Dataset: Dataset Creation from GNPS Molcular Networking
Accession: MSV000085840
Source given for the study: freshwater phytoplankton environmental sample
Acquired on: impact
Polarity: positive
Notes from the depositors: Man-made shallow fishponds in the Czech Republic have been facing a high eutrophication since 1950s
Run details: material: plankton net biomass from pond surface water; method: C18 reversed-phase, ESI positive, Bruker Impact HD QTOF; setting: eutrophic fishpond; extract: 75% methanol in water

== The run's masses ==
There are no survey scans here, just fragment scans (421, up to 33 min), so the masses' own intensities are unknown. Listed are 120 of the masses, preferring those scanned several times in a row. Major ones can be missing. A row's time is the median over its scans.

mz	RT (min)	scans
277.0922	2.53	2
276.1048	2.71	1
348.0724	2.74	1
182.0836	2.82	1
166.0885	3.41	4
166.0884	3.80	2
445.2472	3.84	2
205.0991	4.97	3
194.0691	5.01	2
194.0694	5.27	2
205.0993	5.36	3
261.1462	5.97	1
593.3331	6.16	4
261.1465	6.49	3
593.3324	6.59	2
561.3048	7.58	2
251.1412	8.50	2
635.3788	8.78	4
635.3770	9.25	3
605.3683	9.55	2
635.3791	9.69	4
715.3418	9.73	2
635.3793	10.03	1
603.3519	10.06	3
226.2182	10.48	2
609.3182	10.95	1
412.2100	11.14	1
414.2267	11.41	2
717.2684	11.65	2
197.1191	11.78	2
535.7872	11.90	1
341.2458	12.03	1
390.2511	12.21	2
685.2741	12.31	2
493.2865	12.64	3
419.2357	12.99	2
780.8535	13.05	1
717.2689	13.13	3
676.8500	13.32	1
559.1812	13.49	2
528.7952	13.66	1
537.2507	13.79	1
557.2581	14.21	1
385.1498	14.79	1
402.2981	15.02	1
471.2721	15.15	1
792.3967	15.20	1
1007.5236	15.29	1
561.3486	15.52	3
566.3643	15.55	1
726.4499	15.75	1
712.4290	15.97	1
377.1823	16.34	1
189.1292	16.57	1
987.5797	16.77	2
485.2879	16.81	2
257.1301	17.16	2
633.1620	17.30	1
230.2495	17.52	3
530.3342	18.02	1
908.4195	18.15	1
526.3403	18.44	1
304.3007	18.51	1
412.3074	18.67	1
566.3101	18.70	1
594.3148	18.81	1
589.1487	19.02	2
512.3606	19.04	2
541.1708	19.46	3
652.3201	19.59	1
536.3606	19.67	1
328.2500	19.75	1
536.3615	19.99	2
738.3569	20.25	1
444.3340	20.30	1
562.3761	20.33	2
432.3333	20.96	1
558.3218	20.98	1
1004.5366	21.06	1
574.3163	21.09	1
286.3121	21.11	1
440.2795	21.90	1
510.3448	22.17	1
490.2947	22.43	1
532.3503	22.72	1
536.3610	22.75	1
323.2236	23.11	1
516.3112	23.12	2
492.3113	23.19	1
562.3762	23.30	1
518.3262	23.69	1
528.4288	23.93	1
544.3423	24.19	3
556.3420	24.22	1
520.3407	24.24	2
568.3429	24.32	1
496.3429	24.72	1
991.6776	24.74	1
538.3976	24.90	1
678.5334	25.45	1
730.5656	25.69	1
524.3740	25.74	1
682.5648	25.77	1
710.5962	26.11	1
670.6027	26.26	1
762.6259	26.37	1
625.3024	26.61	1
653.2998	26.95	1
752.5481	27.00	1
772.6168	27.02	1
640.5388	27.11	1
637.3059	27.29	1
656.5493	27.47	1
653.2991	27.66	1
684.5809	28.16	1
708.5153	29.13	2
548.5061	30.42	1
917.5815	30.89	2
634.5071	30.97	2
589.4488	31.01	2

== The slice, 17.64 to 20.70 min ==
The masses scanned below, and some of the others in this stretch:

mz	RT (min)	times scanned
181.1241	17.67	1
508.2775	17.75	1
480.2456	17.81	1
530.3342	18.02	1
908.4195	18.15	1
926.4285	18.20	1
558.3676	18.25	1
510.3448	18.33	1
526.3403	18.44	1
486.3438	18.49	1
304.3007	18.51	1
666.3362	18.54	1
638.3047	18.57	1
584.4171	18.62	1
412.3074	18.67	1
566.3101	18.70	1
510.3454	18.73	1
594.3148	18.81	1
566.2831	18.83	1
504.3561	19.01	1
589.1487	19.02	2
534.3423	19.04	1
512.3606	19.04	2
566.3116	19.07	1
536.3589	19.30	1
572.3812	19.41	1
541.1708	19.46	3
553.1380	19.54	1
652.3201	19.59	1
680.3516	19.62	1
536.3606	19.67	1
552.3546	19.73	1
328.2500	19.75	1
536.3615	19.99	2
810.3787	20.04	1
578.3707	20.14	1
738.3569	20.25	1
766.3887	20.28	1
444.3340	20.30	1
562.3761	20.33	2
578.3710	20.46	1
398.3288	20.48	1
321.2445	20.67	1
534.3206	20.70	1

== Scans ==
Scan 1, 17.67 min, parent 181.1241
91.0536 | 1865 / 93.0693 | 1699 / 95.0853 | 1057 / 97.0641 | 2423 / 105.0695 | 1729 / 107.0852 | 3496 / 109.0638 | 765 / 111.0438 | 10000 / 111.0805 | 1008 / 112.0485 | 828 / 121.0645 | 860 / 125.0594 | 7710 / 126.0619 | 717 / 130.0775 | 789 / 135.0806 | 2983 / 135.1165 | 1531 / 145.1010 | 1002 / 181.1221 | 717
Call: C11H17O2+; most likely C11H16O2 as [M+H]+. No structure assigned. (p = 0.80).
Fragment ions: 91.0536 C7H7+ (C4H10O2 lost); 93.0693 C7H9+ (C4H8O2 lost); 95.0853 C7H11+ (C4H6O2 lost); 97.0641 C6H9O+ (C5H8O lost); 105.0695 C8H9+ (C3H8O2 lost); 107.0852 C8H11+ (C3H6O2 lost); 111.0438 C6H7O2+ (C5H10 lost); 111.0805 C7H11O+ (C4H6O lost); 121.0645 C8H9O+ (C3H8O lost); 125.0594 C7H9O2+ (C4H8 lost); 135.0806 C9H11O+ (C2H6O lost); 135.1165 C10H15+ (CH2O2 lost); 145.1010 C11H13+ (2 H2O lost); 181.1221 precursor

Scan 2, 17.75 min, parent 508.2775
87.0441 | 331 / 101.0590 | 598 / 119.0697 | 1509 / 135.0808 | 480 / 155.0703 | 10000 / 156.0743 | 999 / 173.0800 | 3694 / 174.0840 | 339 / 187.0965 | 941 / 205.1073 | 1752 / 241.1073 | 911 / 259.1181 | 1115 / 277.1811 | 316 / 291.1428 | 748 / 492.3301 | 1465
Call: C23H42NO11+; most likely C23H38O11 as [M+NH4]+. No structure assigned. (p = 0.94). Likely class: Carboxylic acids and derivatives.
Fragment ions: 101.0590 C5H9O2+; 119.0697 C5H11O3+; 135.0808 C9H11O+; 155.0703 C8H11O3+; 173.0800 C8H13O4+; 187.0965 C9H15O4+; 205.1073 C9H17O5+; 241.1073 C12H17O5+; 259.1181 C12H19O6+; 291.1428 C13H23O7+

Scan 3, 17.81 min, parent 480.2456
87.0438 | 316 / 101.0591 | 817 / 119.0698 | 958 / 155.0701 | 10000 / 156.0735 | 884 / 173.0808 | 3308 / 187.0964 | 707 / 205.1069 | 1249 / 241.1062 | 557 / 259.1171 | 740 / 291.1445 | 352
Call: C21H38NO11+; most likely C21H34O11 as [M+NH4]+. No structure assigned. (p = 0.98). Likely class: Carboxylic acids and derivatives.
Fragment ions: 101.0591 C5H9O2+; 119.0698 C5H11O3+; 155.0701 C8H11O3+; 173.0808 C8H13O4+; 187.0964 C9H15O4+; 205.1069 C9H17O5+; 241.1062 C12H17O5+; 259.1171 C12H19O6+
Possible structures for C21H34O11 [M+NH4]+ (probability): 13% COC(=O)CC(C)OC(=O)CC(C)OC(=O)CC(C)OC(=O)CC(C)OC(=O)CC(C)O (in silico); 87% not listed

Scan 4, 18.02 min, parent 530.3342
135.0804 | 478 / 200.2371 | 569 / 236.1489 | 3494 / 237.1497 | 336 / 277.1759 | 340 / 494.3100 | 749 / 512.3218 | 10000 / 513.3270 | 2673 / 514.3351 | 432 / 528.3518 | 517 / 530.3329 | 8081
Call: Formula only (level 4): C27H47NO9, [M+H]+.
Fragment ions: 135.0804 C9H11O+; 200.2371 C13H30N+; 236.1489 C10H22NO5+; 494.3100 C27H44NO7+ (2 H2O lost); 512.3218 C27H46NO8+ (H2O lost); 530.3329 precursor

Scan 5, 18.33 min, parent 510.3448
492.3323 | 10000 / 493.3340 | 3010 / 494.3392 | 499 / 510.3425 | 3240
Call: Ion formula C28H48NO7+; adduct and structure open. (p = 0.96). Likely class: Steroids and steroid derivatives.
Fragment ions: 492.3323 C28H46NO6+ (H2O lost); 510.3425 precursor

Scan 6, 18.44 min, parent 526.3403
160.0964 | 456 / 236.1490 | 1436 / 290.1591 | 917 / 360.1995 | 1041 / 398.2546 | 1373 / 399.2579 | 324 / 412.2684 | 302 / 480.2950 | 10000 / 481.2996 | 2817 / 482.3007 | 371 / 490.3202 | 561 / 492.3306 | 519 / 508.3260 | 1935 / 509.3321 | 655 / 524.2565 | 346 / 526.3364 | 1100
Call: Mass differences fit H2O to 508.3260, C2H6O to 480.2950. Candidate ion formulas, none certain: C26H49NNaO8+, score 0.29.

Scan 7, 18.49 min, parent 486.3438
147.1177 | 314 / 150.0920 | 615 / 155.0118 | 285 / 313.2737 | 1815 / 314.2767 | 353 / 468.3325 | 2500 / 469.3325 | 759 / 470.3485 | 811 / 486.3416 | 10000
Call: Ion formula probably C26H48NO7+. (p = 0.86).
Fragment ions: 147.1177 C11H15+; 150.0920 C9H12NO+; 313.2737 C19H37O3+; 468.3325 C26H46NO6+ (H2O lost); 486.3416 precursor

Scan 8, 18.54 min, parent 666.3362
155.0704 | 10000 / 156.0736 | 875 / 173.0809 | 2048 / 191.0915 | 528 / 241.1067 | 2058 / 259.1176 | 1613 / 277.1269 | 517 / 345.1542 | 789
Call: C30H52NO15+; most likely C30H48O15 as [M+NH4]+. No structure assigned. (p = 0.96). Likely class: Carboxylic acids and derivatives.
Fragment ions: 155.0704 C8H11O3+; 173.0809 C8H13O4+; 191.0915 C8H15O5+; 241.1067 C12H17O5+; 259.1176 C12H19O6+; 277.1269 C12H21O7+; 345.1542 C16H25O8+
Possible structures for C30H48O15 [M+NH4]+ (probability): 11% CCOC(=O)CC(C)OC(=O)CC(C)OC(=O)CC(C)OC(=O)CC(C)OC(=O)CC(C)OC(=O)CC(C)OC(=O)CC(C)O (in silico); 89% not listed

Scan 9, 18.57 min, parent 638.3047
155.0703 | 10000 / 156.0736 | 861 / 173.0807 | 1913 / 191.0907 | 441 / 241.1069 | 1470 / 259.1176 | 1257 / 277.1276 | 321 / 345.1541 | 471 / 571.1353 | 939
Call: [M+NH4]+ of C28H44O15, probably CC(O)CC(=O)OC(C)CC(=O)OC(C)CC(=O)OC(C)CC(=O)OC(C)CC(=O)OC(C)CC(=O)OC(C)CC(=O)O. (p = 0.73). Likely class: Carboxylic acids and derivatives.
Fragment ions: 155.0703 C8H11O3+; 173.0807 C8H13O4+; 191.0907 C8H15O5+; 241.1069 C12H17O5+; 259.1176 C12H19O6+; 345.1541 C16H25O8+
Possible structures for C28H44O15 [M+NH4]+ (probability): 73% CC(O)CC(=O)OC(C)CC(=O)OC(C)CC(=O)OC(C)CC(=O)OC(C)CC(=O)OC(C)CC(=O)OC(C)CC(=O)O; 27% not listed

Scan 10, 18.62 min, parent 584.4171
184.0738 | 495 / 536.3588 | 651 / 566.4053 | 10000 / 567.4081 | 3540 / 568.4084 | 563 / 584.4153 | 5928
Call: C32H58NO8+; most likely C32H57NO8 as [M+H]+. No structure assigned. (p = 0.73).
Fragment ions: 536.3588 C30H50NO7+; 566.4053 C32H56NO7+ (H2O lost); 584.4153 precursor

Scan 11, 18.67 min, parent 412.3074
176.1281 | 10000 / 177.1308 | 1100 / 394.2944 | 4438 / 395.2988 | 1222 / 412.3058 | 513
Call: Ion formula probably C23H42NO5+. (p = 0.79).
Fragment ions: 176.1281 C8H18NO3+; 394.2944 C23H40NO4+ (H2O lost); 412.3058 precursor

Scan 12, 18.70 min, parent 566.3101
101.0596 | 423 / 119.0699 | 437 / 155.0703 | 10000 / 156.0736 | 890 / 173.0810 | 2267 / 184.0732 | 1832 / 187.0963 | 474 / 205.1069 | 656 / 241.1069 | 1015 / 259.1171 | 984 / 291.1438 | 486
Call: Low-mass fragments fit 155.0703 C8H11O3+. Candidate ion formulas, none certain: C28H44N3O9+, score 0.15.

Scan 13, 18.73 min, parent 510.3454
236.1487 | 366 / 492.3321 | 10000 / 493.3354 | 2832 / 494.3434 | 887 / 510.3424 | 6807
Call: C28H48NO7+; most likely C28H47NO7 as [M+H]+. No structure assigned. (p = 0.72).
Fragment ions: 492.3321 C28H46NO6+ (H2O lost); 510.3424 precursor

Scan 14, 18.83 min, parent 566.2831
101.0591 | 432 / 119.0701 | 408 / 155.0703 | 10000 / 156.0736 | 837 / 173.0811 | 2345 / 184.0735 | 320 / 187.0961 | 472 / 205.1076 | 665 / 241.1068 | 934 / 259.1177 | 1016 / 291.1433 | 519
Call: C25H44NO13+; most likely C25H40O13 as [M+NH4]+. No structure assigned. (p = 0.98). Likely class: Carboxylic acids and derivatives.
Fragment ions: 101.0591 C5H9O2+; 119.0701 C5H11O3+; 155.0703 C8H11O3+; 173.0811 C8H13O4+; 187.0961 C9H15O4+; 205.1076 C9H17O5+; 241.1068 C12H17O5+; 259.1177 C12H19O6+; 291.1433 C13H23O7+
Possible structures for C25H40O13 [M+NH4]+ (probability): 16% COC(=O)CC(C)OC(=O)CC(C)OC(=O)CC(C)OC(=O)CC(C)OC(=O)CC(C)OC(=O)CC(C)O (in silico); 84% not listed

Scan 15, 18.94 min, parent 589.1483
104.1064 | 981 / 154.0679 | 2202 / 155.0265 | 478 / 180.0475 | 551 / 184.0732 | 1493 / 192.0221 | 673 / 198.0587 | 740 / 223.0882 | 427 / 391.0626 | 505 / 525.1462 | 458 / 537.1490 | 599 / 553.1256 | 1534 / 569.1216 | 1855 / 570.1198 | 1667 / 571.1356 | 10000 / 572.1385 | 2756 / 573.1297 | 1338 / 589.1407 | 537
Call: Mass differences fit H2O to 571.1356, 2 H2O to 553.1256. Low-mass fragments fit 104.1064 C5H14NO+.

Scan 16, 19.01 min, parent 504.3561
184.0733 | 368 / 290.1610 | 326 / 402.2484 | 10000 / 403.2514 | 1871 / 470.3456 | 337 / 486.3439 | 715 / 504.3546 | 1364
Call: Ion C26H50NO8+; neutral C26H49NO8, RDBE 3; structure open.
Fragment ions: 402.2484 C20H36NO7+; 486.3439 C26H48NO7+ (H2O lost); 504.3546 precursor

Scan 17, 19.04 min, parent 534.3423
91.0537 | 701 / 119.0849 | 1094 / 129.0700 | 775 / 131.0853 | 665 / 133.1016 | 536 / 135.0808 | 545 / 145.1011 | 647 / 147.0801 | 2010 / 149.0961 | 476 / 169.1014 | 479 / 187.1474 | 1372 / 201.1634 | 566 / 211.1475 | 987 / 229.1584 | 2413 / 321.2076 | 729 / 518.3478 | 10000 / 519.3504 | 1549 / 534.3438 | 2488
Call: Low-mass fragments fit 145.1011 C11H13+, 135.0808 C9H11O+, 133.1016 C10H13+, 131.0853 C10H11+, 129.0700 C10H9+, 119.0849 C9H11+, 91.0537 C7H7+. Candidate ion formulas, none certain: C30H48NO7+, score 0.20.

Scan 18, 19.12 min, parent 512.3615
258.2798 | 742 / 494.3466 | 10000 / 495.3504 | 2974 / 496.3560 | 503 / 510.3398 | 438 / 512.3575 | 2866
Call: Mass differences fit H2O to 494.3466. Candidate ion formulas, none certain: C28H50NO7+, score 0.67. If C28H50NO7+: assigned product ions: 494.3466 C28H48NO6+, 258.2798 C16H36NO+.

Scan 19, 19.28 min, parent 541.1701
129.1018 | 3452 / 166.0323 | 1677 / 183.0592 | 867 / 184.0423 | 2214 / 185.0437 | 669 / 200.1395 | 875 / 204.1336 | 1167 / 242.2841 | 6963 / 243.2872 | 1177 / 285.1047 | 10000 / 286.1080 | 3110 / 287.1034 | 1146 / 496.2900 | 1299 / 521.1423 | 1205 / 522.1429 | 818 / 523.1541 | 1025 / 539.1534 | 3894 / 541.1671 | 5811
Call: Ion formula probably C25H29N6O4S2+. This scan alone may not settle the call.

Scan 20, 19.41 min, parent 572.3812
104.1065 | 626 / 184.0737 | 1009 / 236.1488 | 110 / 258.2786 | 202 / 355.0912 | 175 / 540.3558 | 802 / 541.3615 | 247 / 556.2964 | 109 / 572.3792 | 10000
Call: Low-mass fragments fit 104.1065 C5H14NO+. Commonly read as 104.1065 (choline), though other structures fit. Candidate ion formulas, none certain: C30H54NO9+, score 0.44.

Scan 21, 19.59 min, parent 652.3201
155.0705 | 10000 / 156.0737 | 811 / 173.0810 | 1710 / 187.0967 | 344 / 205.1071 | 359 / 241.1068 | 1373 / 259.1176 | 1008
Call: C29H50NO15+; most likely C29H46O15 as [M+NH4]+. No structure assigned. (p = 0.91). Likely class: Carboxylic acids and derivatives.
Fragment ions: 155.0705 C8H11O3+; 173.0810 C8H13O4+; 241.1068 C12H17O5+; 259.1176 C12H19O6+
Possible structures for C29H46O15 [M+NH4]+ (probability): 15% COC(=O)CC(C)OC(=O)CC(C)OC(=O)CC(C)OC(=O)CC(C)OC(=O)CC(C)OC(=O)CC(C)OC(=O)CC(C)O (in silico); 85% not listed

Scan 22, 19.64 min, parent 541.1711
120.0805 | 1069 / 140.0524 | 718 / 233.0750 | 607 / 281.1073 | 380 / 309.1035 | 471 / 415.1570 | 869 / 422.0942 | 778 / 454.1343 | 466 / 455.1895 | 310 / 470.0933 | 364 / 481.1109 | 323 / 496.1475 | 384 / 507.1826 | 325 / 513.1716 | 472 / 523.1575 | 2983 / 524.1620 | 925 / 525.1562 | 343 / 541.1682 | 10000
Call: C25H29N6O4S2+; most likely C25H28N6O4S2 as [M+H]+. No structure assigned. (p = 0.79).
Fragment ions: 120.0805 C8H10N+; 140.0524 C7H10NS+; 233.0750 C12H13N2OS+; 422.0942 C17H20N5O4S2+; 455.1895 C24H29N3O4S+•; 470.0933 C21H20N5O4S2+ (C4H9N lost); 481.1109 C22H21N6O3S2+ (C3H8O lost); 496.1475 C24H26N5O3S2+ (CH3NO lost); 507.1826 C25H27N6O4S+ (H2S lost); 513.1716 C24H29N6O3S2+ (CO lost); 523.1575 C25H27N6O3S2+ (H2O lost); 541.1682 precursor

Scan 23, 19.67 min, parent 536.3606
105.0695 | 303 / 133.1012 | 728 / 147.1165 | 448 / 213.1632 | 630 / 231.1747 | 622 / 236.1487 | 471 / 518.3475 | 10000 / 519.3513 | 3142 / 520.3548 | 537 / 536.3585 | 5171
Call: Ion formula probably C30H50NO7+. (p = 0.69).
Fragment ions: 133.1012 C10H13+; 147.1165 C11H15+; 213.1632 C16H21+; 231.1747 C16H23O+; 236.1487 C10H22NO5+; 518.3475 C30H48NO6+ (H2O lost); 536.3585 precursor

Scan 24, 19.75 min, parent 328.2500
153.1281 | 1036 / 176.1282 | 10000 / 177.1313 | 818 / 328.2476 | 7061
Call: C18H34NO4+; most likely C18H34NO4 as [M]+. No structure assigned. (p = 0.81).
Fragment ions: 153.1281 C10H17O+; 176.1282 C8H18NO3+; 328.2476 precursor
Possible structures for C18H34NO4 [M]+ (probability): 19% CCCCCCCC=CC(=O)OC(CC[N+](C)(C)C)CC(=O)O (in silico); 81% not listed

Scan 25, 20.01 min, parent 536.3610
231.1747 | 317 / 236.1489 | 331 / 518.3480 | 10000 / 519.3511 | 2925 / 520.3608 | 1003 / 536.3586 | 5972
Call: Ion formula probably C30H50NO7+. (p = 0.69).
Fragment ions: 518.3480 C30H48NO6+ (H2O lost); 536.3586 precursor

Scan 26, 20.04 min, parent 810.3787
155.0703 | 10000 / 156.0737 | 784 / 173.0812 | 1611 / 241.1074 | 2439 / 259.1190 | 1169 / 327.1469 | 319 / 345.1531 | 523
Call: [M+NH4]+ of C36H56O19, probably CC(O)CC(=O)OC(C)CC(=O)OC(C)CC(=O)OC(C)CC(=O)OC(C)CC(=O)OC(C)CC(=O)OC(C)CC(=O)OC(C)CC(=O)OC(C)CC(=O)O. (p = 0.74). Likely class: Carboxylic acids and derivatives.
Fragment ions: 155.0703 C8H11O3+; 173.0812 C8H13O4+; 241.1074 C12H17O5+; 259.1190 C12H19O6+; 345.1531 C16H25O8+
Possible structures for C36H56O19 [M+NH4]+ (probability): 74% CC(O)CC(=O)OC(C)CC(=O)OC(C)CC(=O)OC(C)CC(=O)OC(C)CC(=O)OC(C)CC(=O)OC(C)CC(=O)OC(C)CC(=O)OC(C)CC(=O)O; 26% not listed

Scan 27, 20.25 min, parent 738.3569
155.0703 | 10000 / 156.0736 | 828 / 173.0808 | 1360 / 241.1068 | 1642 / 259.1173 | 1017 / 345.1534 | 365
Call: C33H56NO17+; most likely C33H52O17 as [M+NH4]+. No structure assigned. (p = 0.96). Likely class: Carboxylic acids and derivatives.
Fragment ions: 155.0703 C8H11O3+; 173.0808 C8H13O4+; 241.1068 C12H17O5+; 259.1173 C12H19O6+
Possible structures for C33H52O17 [M+NH4]+ (probability): 19% COC(=O)CC(C)OC(=O)CC(C)OC(=O)CC(C)OC(=O)CC(C)OC(=O)CC(C)OC(=O)CC(C)OC(=O)CC(C)OC(=O)CC(C)O (in silico); 81% not listed

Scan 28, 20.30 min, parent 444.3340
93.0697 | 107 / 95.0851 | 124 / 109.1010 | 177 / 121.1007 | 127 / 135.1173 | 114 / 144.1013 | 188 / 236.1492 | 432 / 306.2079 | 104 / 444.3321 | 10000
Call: Lipid: LDGTS 14:1 (C24H45NO6, [M+H]+).
Fragment ions: 93.0697 C7H9+; 95.0851 C7H11+; 109.1010 C8H13+; 121.1007 C9H13+; 135.1173 C10H15+; 144.1013 C7H14NO2+; 236.1492 C10H22NO5+; 444.3321 precursor

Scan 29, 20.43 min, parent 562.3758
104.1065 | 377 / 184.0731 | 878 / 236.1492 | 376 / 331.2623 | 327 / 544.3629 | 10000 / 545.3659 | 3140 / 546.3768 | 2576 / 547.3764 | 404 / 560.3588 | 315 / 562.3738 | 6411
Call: Mass differences fit H2O to 544.3629. Candidate ion formulas, none certain: C30H53NNaO7+, score 0.20.

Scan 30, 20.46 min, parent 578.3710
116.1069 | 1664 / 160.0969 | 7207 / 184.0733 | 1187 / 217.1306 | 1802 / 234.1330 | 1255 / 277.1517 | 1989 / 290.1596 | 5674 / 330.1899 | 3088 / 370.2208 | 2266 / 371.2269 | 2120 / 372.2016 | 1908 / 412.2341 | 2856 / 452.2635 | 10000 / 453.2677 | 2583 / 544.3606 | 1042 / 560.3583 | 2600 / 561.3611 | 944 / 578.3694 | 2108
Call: Mass differences fit H2O to 560.3583. Candidate ion formulas, none certain: C32H52NO8+, score 0.89. If C32H52NO8+: assigned product ions: 560.3583 C32H50NO7+, 452.2635 C24H38NO7+, 412.2341 C21H34NO7+, 372.2016 C18H30NO7+, 370.2208 C19H32NO6+, 330.1899 C16H28NO6+, 290.1596 C13H24NO6+, 234.1330 C10H20NO5+, 160.0969 C7H14NO3+, 116.1069 C6H14NO+.

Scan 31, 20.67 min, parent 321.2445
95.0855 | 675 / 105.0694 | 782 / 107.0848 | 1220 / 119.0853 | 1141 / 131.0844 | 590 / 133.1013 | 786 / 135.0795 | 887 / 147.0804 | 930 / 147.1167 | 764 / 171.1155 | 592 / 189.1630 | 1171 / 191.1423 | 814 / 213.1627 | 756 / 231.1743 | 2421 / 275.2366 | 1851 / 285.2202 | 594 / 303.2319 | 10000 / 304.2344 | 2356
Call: C20H33O3+; most likely C20H32O3 as [M+H]+. No structure assigned. (p = 0.93).
Fragment ions: 95.0855 C7H11+; 105.0694 C8H9+; 107.0848 C8H11+; 119.0853 C9H11+; 133.1013 C10H13+; 135.0795 C9H11O+; 147.0804 C10H11O+; 147.1167 C11H15+; 189.1630 C14H21+; 191.1423 C13H19O+; 231.1743 C16H23O+ (C4H10O2 lost); 275.2366 C19H31O+ (CH2O2 lost); 285.2202 C20H29O+ (2 H2O lost); 303.2319 C20H31O2+ (H2O lost)

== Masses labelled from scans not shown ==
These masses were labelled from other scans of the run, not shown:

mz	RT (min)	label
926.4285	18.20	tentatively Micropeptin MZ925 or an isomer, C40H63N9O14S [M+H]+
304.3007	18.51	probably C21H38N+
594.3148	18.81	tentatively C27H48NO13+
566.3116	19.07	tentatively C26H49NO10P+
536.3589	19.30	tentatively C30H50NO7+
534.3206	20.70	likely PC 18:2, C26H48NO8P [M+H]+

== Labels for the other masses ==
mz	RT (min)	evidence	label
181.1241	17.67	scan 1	probably C11H16O2 [M+H]+
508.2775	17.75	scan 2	probably C23H38O11 [M+NH4]+
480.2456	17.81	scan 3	probably C21H34O11 [M+NH4]+
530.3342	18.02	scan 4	probably C27H47NO9 [M+H]+
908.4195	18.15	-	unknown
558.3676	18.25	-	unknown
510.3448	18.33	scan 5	C28H48NO7+
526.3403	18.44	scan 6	unknown
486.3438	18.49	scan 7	tentatively C26H48NO7+
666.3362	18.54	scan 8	probably C30H48O15 [M+NH4]+
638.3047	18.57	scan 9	likely CC(O)CC(=O)OC(C)CC(=O)OC(C)CC(=O)OC(C)CC(=O)OC(C)CC(=O)OC(C)CC(=O)OC(C)CC(=O)O, C28H44O15 [M+NH4]+, usually a lab contaminant
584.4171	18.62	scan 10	probably C32H57NO8 [M+H]+
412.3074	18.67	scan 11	tentatively C23H42NO5+
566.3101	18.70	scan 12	unknown
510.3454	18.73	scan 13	probably C28H47NO7 [M+H]+
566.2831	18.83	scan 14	probably C25H40O13 [M+NH4]+
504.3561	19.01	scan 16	C26H50NO8+
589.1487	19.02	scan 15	unknown
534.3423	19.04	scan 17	unknown
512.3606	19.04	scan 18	unknown
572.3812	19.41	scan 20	unknown
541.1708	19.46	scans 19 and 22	probably C25H28N6O4S2 [M+H]+
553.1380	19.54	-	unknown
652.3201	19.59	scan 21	probably C29H46O15 [M+NH4]+
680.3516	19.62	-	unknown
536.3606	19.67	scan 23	tentatively C30H50NO7+
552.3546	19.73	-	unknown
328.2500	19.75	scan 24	probably C18H34NO4 [M]+
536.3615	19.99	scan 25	tentatively C30H50NO7+
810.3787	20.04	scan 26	likely CC(O)CC(=O)OC(C)CC(=O)OC(C)CC(=O)OC(C)CC(=O)OC(C)CC(=O)OC(C)CC(=O)OC(C)CC(=O)OC(C)CC(=O)OC(C)CC(=O)O, C36H56O19 [M+NH4]+, usually a lab contaminant
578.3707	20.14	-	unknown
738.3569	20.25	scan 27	probably C33H52O17 [M+NH4]+
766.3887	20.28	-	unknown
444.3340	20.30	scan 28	LDGTS 14:1, C24H45NO6 [M+H]+
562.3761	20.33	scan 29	unknown
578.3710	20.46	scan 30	unknown
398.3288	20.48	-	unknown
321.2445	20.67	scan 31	probably C20H32O3 [M+H]+